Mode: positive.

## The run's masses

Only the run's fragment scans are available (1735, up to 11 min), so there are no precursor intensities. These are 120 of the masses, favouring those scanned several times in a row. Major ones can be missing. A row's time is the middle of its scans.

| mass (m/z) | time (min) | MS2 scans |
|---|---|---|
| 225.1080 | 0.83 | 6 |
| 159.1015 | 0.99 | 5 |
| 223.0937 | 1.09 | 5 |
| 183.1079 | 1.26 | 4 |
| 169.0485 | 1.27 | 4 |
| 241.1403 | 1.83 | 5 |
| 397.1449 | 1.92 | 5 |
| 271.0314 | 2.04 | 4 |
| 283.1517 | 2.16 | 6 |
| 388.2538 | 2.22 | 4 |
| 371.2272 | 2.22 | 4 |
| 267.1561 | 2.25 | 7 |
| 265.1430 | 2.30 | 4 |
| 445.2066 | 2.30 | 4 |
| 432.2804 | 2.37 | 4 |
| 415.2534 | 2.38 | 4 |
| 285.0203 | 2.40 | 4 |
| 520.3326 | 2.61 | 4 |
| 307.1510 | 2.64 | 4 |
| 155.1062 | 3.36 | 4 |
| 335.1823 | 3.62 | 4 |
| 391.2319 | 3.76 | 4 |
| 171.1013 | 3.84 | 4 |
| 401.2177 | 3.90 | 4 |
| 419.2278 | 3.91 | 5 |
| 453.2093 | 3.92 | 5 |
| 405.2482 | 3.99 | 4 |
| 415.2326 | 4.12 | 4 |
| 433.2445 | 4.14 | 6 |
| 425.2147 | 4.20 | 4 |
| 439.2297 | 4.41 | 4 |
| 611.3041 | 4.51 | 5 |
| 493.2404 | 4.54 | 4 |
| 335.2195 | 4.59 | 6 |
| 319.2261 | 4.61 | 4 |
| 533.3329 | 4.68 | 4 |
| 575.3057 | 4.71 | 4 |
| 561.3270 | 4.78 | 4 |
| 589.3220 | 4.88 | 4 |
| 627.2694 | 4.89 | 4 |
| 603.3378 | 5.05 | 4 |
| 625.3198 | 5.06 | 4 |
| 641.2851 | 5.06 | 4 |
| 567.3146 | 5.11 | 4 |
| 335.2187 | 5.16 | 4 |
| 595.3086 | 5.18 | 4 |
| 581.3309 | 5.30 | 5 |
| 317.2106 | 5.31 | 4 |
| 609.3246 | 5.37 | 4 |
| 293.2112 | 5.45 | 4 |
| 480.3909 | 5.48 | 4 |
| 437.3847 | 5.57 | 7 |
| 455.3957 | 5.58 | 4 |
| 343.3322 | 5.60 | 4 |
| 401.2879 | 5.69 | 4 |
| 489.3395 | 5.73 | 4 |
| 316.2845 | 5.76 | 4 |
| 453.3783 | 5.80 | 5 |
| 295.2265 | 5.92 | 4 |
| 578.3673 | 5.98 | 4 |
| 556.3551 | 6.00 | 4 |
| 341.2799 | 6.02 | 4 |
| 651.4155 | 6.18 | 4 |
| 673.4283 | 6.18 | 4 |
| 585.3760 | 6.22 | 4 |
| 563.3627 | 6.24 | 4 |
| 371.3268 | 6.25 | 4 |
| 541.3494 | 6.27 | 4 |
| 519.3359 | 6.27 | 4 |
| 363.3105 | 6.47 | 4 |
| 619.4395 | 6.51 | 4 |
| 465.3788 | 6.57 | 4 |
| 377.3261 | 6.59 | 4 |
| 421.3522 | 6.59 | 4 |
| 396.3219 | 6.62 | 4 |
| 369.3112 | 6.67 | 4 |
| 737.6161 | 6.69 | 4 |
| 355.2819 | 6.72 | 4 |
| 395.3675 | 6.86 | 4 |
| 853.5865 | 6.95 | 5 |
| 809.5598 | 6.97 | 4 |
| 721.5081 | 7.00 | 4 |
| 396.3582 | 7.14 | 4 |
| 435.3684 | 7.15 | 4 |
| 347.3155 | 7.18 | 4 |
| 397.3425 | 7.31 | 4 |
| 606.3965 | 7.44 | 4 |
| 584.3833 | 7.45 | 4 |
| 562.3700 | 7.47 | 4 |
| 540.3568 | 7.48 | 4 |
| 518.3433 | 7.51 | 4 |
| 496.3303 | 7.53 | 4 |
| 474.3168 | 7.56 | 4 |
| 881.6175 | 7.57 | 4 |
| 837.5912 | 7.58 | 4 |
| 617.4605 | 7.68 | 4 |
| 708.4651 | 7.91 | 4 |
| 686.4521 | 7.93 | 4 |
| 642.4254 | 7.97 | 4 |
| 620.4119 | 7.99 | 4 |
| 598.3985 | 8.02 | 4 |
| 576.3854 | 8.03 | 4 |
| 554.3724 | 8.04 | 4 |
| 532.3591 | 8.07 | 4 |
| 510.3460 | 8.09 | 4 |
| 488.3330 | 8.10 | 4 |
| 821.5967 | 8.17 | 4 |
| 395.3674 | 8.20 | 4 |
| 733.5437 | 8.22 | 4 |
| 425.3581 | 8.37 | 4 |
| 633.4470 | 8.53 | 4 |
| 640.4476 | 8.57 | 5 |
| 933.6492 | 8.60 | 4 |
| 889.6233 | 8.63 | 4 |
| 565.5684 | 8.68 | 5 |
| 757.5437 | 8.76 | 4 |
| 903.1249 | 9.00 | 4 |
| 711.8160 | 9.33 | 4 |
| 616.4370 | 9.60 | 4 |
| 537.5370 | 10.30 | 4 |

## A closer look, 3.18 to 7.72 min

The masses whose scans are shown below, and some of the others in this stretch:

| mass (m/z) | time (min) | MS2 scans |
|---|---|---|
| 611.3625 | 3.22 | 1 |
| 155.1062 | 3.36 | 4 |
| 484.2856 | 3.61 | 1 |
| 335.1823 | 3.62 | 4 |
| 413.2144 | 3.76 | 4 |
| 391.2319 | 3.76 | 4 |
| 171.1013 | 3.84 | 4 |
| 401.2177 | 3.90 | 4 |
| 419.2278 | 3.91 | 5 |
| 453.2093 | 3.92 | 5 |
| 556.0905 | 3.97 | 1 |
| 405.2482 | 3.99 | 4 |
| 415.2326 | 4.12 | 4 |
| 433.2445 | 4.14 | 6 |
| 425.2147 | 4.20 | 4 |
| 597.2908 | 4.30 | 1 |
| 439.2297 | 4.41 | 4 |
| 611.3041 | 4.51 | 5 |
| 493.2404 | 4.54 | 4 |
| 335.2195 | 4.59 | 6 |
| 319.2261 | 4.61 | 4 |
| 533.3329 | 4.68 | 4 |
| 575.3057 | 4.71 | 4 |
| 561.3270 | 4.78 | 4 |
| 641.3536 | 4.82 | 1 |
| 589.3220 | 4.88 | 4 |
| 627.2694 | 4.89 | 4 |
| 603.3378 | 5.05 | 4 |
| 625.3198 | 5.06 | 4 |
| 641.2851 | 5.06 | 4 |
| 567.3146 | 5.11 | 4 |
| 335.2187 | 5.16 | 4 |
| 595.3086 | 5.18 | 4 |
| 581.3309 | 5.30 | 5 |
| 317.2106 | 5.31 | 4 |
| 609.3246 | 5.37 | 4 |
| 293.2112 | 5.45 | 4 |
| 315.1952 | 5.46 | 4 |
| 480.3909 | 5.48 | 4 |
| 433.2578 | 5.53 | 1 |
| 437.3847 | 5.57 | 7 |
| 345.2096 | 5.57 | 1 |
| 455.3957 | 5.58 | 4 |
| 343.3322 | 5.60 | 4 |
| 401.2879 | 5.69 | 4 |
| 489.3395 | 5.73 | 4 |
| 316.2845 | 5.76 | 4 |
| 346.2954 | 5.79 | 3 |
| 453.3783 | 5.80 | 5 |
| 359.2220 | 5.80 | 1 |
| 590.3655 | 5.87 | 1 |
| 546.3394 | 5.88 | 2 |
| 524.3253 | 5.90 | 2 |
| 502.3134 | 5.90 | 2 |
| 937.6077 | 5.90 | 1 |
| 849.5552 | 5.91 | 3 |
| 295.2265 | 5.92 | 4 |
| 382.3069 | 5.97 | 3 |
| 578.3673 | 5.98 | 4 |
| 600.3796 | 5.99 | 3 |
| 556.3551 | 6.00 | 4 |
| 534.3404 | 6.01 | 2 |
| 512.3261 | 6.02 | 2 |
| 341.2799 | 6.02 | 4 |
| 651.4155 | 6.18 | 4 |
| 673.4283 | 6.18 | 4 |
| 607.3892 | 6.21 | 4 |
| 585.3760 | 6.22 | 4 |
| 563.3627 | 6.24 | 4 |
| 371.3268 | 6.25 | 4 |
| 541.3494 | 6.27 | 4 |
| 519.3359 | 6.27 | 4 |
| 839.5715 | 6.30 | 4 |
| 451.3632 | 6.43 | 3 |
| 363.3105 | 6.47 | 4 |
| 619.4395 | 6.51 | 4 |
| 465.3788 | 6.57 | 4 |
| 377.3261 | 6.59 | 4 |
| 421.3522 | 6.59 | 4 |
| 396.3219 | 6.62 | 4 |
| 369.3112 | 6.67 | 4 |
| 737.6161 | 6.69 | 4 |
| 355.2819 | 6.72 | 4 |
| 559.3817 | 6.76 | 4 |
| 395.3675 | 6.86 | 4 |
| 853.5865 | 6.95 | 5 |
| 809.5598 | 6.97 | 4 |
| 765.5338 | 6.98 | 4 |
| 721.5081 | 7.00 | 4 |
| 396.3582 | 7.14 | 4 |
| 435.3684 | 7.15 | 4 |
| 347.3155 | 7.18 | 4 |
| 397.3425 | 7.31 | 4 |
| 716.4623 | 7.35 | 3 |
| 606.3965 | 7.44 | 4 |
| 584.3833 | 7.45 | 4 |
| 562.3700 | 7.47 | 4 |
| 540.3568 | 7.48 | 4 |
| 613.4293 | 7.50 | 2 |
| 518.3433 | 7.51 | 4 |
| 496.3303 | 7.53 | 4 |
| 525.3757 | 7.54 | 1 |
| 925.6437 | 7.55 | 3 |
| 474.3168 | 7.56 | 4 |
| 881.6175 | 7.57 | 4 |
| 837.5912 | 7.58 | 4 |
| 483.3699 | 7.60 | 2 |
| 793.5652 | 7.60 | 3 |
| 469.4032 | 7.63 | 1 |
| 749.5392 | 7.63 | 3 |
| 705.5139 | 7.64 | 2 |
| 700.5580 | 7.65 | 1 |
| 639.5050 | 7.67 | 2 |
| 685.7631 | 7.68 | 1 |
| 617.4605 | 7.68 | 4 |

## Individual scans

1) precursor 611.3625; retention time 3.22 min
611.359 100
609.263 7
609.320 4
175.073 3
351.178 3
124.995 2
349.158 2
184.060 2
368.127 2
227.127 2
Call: Tentative composition C27H56NaO13+. This ion alone may not settle the call.

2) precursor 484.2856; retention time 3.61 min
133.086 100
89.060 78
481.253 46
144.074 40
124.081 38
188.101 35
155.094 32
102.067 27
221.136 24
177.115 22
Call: Tentative composition C20H42N3O10+. This scan alone may not settle the call.

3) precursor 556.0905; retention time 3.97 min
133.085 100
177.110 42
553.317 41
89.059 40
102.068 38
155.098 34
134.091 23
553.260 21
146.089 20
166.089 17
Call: Low-mass fragments fit 89.059 C4H9O2+. No confident formula. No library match.

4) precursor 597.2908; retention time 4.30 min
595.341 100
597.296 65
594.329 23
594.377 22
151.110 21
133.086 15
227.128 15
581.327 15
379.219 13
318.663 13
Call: Low-mass fragments fit 133.086 C6H13O3+. No confident formula. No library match.

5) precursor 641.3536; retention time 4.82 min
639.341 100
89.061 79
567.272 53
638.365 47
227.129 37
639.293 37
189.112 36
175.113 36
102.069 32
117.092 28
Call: No confident formula. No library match.

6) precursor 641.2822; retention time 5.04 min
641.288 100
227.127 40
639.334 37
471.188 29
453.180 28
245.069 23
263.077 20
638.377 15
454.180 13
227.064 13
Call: No confident formula. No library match.

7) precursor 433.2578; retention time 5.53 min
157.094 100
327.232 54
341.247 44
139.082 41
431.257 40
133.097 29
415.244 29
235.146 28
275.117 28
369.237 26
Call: Tentative composition C25H37O6+. Some main peaks are unassigned, so the spectrum may be mixed.

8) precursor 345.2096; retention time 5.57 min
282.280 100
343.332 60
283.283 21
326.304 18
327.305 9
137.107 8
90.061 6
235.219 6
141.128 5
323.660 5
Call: Low-mass fragments fit 141.128 C9H17O+, 137.107 C8H13N2+. No confident formula. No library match.

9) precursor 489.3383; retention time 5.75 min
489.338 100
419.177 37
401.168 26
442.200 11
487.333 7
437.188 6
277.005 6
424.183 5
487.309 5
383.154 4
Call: Tentative composition C24H50NaO8+. This ion alone may not settle the call.

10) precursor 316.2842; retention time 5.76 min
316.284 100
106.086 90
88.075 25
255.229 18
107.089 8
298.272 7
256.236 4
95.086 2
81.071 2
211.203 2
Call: C18H38NO3+; most likely C18H37NO3 as [M+H]+. No structure assigned. This scan alone may not settle the call. (p = 0.82).
Peak assignments:
  88.075 C4H10NO+
  106.086 C4H12NO2+
  316.284 C18H38NO3+ precursor
Structure candidates for C18H37NO3 [M+H]+, most likely first:
  0.17 N,N-bis(2-hydroxyethyl)tetradecanamide, CCCCCCCCCCCCCC(=O)N(CCO)CCO
  0.83 other

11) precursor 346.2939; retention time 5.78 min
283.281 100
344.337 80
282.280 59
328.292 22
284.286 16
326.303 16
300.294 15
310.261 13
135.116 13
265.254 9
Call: Ion formula C19H40NO4+; adduct and structure open. This scan alone may not settle the call. Some main peaks are unassigned, so the spectrum may be mixed.

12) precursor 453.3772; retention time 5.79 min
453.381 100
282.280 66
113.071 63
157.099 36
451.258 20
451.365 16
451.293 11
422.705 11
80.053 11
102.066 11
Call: Low-mass fragments fit 113.071 C5H9N2O+, 102.066 C3H8N3O+. No confident formula. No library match.

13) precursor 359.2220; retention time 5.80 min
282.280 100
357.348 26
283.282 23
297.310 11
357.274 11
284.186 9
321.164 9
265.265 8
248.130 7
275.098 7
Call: Tentative composition C22H31O4+. Some main peaks are unassigned, so the spectrum may be mixed.

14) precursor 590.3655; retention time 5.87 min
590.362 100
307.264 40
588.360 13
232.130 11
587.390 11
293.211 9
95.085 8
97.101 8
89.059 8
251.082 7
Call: Low-mass fragments fit 97.101 C7H13+, 95.085 C7H11+, 89.059 C4H9O2+. No confident formula. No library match.

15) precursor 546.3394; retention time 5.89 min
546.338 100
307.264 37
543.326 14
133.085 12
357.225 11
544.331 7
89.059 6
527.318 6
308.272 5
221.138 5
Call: Tentative composition C29H49NNaO7+.

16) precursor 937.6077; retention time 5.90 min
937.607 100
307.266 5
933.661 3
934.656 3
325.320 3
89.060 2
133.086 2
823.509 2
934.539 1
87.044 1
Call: Low-mass fragments fit 133.086 C6H13O3+, 89.060 C4H9O2+, 87.044 C4H7O2+. No confident formula. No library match.

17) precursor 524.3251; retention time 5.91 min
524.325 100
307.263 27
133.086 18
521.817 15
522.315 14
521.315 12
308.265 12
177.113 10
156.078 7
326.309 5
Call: Low-mass fragments fit 133.086 C6H13O3+. No confident formula. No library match.

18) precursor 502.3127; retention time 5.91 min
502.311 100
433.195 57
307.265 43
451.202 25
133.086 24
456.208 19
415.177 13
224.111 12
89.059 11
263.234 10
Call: Tentative composition C27H45NNaO6+. This scan alone may not settle the call.

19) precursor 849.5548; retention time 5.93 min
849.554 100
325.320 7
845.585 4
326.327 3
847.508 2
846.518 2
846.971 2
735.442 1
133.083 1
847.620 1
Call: No confident formula. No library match.

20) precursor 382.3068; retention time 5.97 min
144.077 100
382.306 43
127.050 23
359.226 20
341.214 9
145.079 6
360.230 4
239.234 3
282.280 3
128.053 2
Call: Tentative composition C21H40N3O3+. This scan alone may not settle the call. (p = 0.81).
Peak assignments:
  127.050 C5H7N2O2+
  144.077 C5H10N3O2+
  382.306 C21H40N3O3+ precursor

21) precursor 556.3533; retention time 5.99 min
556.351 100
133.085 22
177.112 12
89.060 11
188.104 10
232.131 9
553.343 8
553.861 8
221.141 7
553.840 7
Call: Low-mass fragments fit 89.060 C4H9O2+. No confident formula. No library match.

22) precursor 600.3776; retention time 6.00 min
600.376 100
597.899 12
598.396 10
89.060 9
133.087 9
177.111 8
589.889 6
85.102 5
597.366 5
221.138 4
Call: Low-mass fragments fit 89.060 C4H9O2+. No confident formula. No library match.

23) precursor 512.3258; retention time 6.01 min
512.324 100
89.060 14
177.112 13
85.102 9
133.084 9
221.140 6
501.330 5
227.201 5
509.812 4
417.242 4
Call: Low-mass fragments fit 89.060 C4H9O2+. No confident formula. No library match.

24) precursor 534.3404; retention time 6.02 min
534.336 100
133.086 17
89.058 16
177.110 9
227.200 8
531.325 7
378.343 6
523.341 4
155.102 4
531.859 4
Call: Low-mass fragments fit 133.086 C6H13O3+. No confident formula. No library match.

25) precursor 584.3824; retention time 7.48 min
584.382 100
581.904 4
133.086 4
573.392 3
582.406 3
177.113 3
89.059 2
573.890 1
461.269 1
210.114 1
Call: Low-mass fragments fit 133.086 C6H13O3+, 89.059 C4H9O2+. No confident formula. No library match.

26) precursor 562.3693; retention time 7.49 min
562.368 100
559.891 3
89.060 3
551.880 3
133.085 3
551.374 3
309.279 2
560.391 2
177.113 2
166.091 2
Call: Low-mass fragments fit 89.060 C4H9O2+. No confident formula. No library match.

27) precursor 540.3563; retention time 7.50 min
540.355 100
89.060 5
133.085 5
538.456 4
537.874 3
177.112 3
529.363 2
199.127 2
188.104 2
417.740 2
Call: Low-mass fragments fit 89.060 C4H9O2+. No confident formula. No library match.

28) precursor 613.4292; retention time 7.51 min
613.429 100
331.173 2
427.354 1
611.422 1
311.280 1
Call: Tentative composition C32H62NaO9+. This scan alone may not settle the call. (p = 0.82).
Peak assignments:
  427.354 C29H47O2+

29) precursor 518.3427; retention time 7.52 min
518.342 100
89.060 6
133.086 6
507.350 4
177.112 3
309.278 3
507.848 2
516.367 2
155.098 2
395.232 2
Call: Low-mass fragments fit 133.086 C6H13O3+, 89.060 C4H9O2+. No confident formula. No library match.

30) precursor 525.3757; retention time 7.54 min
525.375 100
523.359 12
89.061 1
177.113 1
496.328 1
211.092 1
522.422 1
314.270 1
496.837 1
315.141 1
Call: Ion formula C28H54NaO7+; adduct and structure open. This scan alone may not settle the call.

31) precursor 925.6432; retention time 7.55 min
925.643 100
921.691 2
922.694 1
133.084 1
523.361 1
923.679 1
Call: Tentative composition C46H94NaO16+. This ion alone may not settle the call.

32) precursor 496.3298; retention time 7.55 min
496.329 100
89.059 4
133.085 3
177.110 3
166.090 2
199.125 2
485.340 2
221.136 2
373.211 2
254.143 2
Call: Low-mass fragments fit 89.059 C4H9O2+. No confident formula. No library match.

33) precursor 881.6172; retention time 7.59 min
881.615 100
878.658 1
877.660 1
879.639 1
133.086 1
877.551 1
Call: Tentative composition C44H90NaO15+. This ion alone may not settle the call.

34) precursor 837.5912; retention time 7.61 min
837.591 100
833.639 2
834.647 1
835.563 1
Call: Tentative composition C42H86NaO14+. This ion alone may not settle the call.

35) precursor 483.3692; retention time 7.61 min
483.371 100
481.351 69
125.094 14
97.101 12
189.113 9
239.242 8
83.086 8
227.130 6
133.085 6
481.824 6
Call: Low-mass fragments fit 97.101 C7H13+, 83.086 C6H11+. No confident formula. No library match.

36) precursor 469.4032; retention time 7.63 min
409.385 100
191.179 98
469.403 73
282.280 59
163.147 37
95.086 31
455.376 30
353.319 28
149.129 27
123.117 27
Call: Ion formula C32H53O2+; adduct and structure open. This scan alone may not settle the call.

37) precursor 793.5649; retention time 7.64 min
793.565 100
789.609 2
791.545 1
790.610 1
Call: Tentative composition C40H82NaO13+. This ion alone may not settle the call.

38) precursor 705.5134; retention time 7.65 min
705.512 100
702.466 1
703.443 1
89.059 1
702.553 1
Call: Tentative composition C36H74NaO11+. This ion alone may not settle the call.

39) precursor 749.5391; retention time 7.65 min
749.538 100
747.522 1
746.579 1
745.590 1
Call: Tentative composition C38H78NaO12+. This ion alone may not settle the call.

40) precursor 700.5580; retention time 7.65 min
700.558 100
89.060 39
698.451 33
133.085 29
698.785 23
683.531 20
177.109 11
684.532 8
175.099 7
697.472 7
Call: [M+NH4]+ of C36H74O11; probably CCCCCCCCCCCCCCCCOCCOCCOCCOCCOCCOCCOCCOCCOCCOCCO or a near isomer.

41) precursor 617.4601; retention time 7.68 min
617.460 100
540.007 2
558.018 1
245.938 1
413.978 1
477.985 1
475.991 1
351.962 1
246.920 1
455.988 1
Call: Tentative composition C32H66NaO9+. This ion alone may not settle the call.

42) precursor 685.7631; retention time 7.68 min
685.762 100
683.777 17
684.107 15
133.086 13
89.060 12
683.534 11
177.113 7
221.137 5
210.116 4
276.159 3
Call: Low-mass fragments fit 133.086 C6H13O3+, 89.060 C4H9O2+. No confident formula. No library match.

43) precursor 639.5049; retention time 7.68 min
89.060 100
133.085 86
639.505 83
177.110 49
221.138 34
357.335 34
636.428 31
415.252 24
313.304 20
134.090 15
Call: Tentative composition C34H71O10+. This scan alone may not settle the call. (p = 0.78).
Peak assignments:
  357.335 C22H45O3+
  415.252 C18H39O10+
  639.505 C34H71O10+ precursor
Structure candidates for C34H70O10 [M+H]+, most likely first:
  0.15 CCCCCCCCCCCCCCCCOCCOCCOCCOCCOCCOCCOCCOCCOCCO
  0.04 CC(C)(C)OCCCCCCCCCCCCCCOCCOCCOCCOCCOCCOCCOCCOCCO
  0.81 other

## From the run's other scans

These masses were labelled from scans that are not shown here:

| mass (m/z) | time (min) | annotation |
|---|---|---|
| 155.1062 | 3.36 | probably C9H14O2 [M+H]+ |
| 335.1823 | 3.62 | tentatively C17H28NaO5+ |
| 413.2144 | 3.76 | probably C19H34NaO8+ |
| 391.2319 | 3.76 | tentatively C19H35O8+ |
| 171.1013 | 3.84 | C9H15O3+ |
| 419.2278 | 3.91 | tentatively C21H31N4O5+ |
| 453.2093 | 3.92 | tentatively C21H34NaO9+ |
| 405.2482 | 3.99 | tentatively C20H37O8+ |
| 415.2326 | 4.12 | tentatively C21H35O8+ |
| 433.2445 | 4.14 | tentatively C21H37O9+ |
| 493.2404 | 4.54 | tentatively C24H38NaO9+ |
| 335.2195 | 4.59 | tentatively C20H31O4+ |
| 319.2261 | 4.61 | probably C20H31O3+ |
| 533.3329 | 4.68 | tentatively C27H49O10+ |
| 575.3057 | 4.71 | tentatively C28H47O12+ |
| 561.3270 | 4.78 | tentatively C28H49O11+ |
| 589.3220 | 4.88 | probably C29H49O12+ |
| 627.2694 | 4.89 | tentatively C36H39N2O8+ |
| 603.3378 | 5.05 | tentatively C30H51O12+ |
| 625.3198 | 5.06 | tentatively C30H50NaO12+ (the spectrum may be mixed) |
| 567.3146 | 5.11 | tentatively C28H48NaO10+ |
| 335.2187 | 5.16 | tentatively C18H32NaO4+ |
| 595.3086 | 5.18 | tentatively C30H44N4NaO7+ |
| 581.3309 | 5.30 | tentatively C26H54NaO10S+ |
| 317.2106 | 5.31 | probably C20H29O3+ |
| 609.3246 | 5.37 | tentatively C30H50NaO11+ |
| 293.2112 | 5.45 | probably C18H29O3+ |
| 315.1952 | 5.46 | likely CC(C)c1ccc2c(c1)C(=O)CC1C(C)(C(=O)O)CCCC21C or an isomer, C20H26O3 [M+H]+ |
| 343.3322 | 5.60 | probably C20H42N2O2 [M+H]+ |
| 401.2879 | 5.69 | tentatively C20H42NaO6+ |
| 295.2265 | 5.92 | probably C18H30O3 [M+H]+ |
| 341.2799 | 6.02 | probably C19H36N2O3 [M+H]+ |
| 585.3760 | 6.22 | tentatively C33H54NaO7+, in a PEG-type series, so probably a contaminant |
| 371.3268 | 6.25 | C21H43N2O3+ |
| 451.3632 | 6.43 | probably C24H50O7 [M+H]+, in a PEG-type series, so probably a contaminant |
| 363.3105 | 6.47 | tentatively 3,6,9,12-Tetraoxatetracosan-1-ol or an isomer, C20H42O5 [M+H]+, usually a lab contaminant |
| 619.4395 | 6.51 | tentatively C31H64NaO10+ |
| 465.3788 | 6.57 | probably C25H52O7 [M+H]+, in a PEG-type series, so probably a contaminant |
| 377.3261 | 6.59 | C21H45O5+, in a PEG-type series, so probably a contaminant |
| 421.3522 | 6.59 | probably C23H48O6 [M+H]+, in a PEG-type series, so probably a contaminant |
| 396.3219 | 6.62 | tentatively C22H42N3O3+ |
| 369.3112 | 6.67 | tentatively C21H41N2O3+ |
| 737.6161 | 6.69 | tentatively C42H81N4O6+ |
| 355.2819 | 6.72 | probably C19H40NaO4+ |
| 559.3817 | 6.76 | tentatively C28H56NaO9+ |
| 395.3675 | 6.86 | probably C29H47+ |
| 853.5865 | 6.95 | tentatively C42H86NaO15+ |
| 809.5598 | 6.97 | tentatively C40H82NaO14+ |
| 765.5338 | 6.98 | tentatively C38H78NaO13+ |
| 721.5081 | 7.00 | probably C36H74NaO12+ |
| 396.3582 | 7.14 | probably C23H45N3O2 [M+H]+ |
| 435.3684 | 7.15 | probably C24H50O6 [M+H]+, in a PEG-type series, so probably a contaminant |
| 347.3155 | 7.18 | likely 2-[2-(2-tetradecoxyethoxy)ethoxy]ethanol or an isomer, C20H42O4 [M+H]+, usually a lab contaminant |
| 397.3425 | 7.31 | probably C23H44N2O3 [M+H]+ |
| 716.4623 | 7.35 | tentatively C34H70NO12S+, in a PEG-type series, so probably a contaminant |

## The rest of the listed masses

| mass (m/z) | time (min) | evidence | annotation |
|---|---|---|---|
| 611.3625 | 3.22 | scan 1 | tentatively C27H56NaO13+ |
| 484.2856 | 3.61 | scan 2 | tentatively C20H42N3O10+ |
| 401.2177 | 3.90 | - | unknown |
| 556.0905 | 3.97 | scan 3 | unknown |
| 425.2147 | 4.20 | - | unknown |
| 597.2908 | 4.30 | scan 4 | unknown |
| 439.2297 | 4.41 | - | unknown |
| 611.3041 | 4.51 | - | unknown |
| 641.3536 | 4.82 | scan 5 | unknown |
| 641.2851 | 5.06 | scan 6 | unknown |
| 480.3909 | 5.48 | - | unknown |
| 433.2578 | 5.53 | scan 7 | tentatively C25H37O6+ (the spectrum may be mixed) |
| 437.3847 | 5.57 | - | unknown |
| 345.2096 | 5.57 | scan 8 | unknown |
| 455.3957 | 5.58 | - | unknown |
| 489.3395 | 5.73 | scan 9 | tentatively C24H50NaO8+ |
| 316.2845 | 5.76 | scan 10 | probably C18H37NO3 [M+H]+ |
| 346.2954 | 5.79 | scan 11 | probably C19H40NO4+ (the spectrum may be mixed) |
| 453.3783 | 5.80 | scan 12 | unknown |
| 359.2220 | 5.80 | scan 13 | tentatively C22H31O4+ (the spectrum may be mixed) |
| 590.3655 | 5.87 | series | probably a PEG-type polymer or detergent, one of a series with steps of C2H4O |
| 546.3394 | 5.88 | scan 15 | tentatively C29H49NNaO7+, in a PEG-type series, so probably a contaminant |
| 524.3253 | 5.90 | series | probably a PEG-type polymer or detergent, one of a series with steps of C2H4O |
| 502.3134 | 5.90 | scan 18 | tentatively C27H45NNaO6+, in a PEG-type series, so probably a contaminant |
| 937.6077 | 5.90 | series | probably a PEG-type polymer or detergent, one of a series with steps of C2H4O |
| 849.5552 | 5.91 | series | probably a PEG-type polymer or detergent, one of a series with steps of C2H4O |
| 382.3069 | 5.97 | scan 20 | tentatively C21H40N3O3+ |
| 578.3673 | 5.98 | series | probably a PEG-type polymer or detergent, one of a series with steps of C2H4O |
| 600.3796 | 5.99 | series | probably a PEG-type polymer or detergent, one of a series with steps of C2H4O |
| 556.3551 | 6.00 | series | probably a PEG-type polymer or detergent, one of a series with steps of C2H4O |
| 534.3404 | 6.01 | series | probably a PEG-type polymer or detergent, one of a series with steps of C2H4O |
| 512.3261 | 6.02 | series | probably a PEG-type polymer or detergent, one of a series with steps of C2H4O |
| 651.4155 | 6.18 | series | probably a PEG-type polymer or detergent, one of a series with steps of C2H4O |
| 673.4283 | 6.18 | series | probably a PEG-type polymer or detergent, one of a series with steps of C2H4O |
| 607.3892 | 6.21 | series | probably a PEG-type polymer or detergent, one of a series with steps of C2H4O |
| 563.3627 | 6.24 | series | probably a PEG-type polymer or detergent, one of a series with steps of C2H4O |
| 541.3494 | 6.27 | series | probably a PEG-type polymer or detergent, one of a series with steps of C2H4O |
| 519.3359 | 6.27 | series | probably a PEG-type polymer or detergent, one of a series with steps of C2H4O |
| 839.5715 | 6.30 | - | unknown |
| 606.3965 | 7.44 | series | probably a PEG-type polymer or detergent, one of a series with steps of C2H4O |
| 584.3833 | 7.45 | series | probably a PEG-type polymer or detergent, one of a series with steps of C2H4O |
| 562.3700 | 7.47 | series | probably a PEG-type polymer or detergent, one of a series with steps of C2H4O |
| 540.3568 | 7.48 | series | probably a PEG-type polymer or detergent, one of a series with steps of C2H4O |
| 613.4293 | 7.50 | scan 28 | tentatively C32H62NaO9+ |
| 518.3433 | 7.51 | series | probably a PEG-type polymer or detergent, one of a series with steps of C2H4O |
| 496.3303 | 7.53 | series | probably a PEG-type polymer or detergent, one of a series with steps of C2H4O |
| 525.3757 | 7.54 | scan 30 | probably C28H54NaO7+ |
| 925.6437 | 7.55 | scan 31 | tentatively C46H94NaO16+ |
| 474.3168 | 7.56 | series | probably a PEG-type polymer or detergent, one of a series with steps of C2H4O |
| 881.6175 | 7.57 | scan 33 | tentatively C44H90NaO15+ |
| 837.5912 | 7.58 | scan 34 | tentatively C42H86NaO14+ |
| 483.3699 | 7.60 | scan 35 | unknown |
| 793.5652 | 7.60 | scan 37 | tentatively C40H82NaO13+ |
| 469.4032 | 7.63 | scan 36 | probably C32H53O2+ |
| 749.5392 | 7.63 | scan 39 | tentatively C38H78NaO12+ |
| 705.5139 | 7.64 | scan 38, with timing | probably [M+Na]+ of the molecule that gives 700.5580 (C36H74O11), usually a lab contaminant |
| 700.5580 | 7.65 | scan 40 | likely CCCCCCCCCCCCCCCCOCCOCCOCCOCCOCCOCCOCCOCCOCCOCCO or an isomer, C36H74O11 [M+NH4]+, usually a lab contaminant |
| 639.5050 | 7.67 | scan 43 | tentatively C34H71O10+ |
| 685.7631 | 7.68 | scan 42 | unknown |
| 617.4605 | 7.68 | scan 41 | tentatively C32H66NaO9+ |

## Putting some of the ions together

- At 7.65 min, 2 masses probably come from one molecule, likely CCCCCCCCCCCCCCCCOCCOCCOCCOCCOCCOCCOCCOCCOCCOCCO or an isomer (C36H74O11), usually a lab contaminant: 700.5580 [M+NH4]+ and 705.5139 [M+Na]+.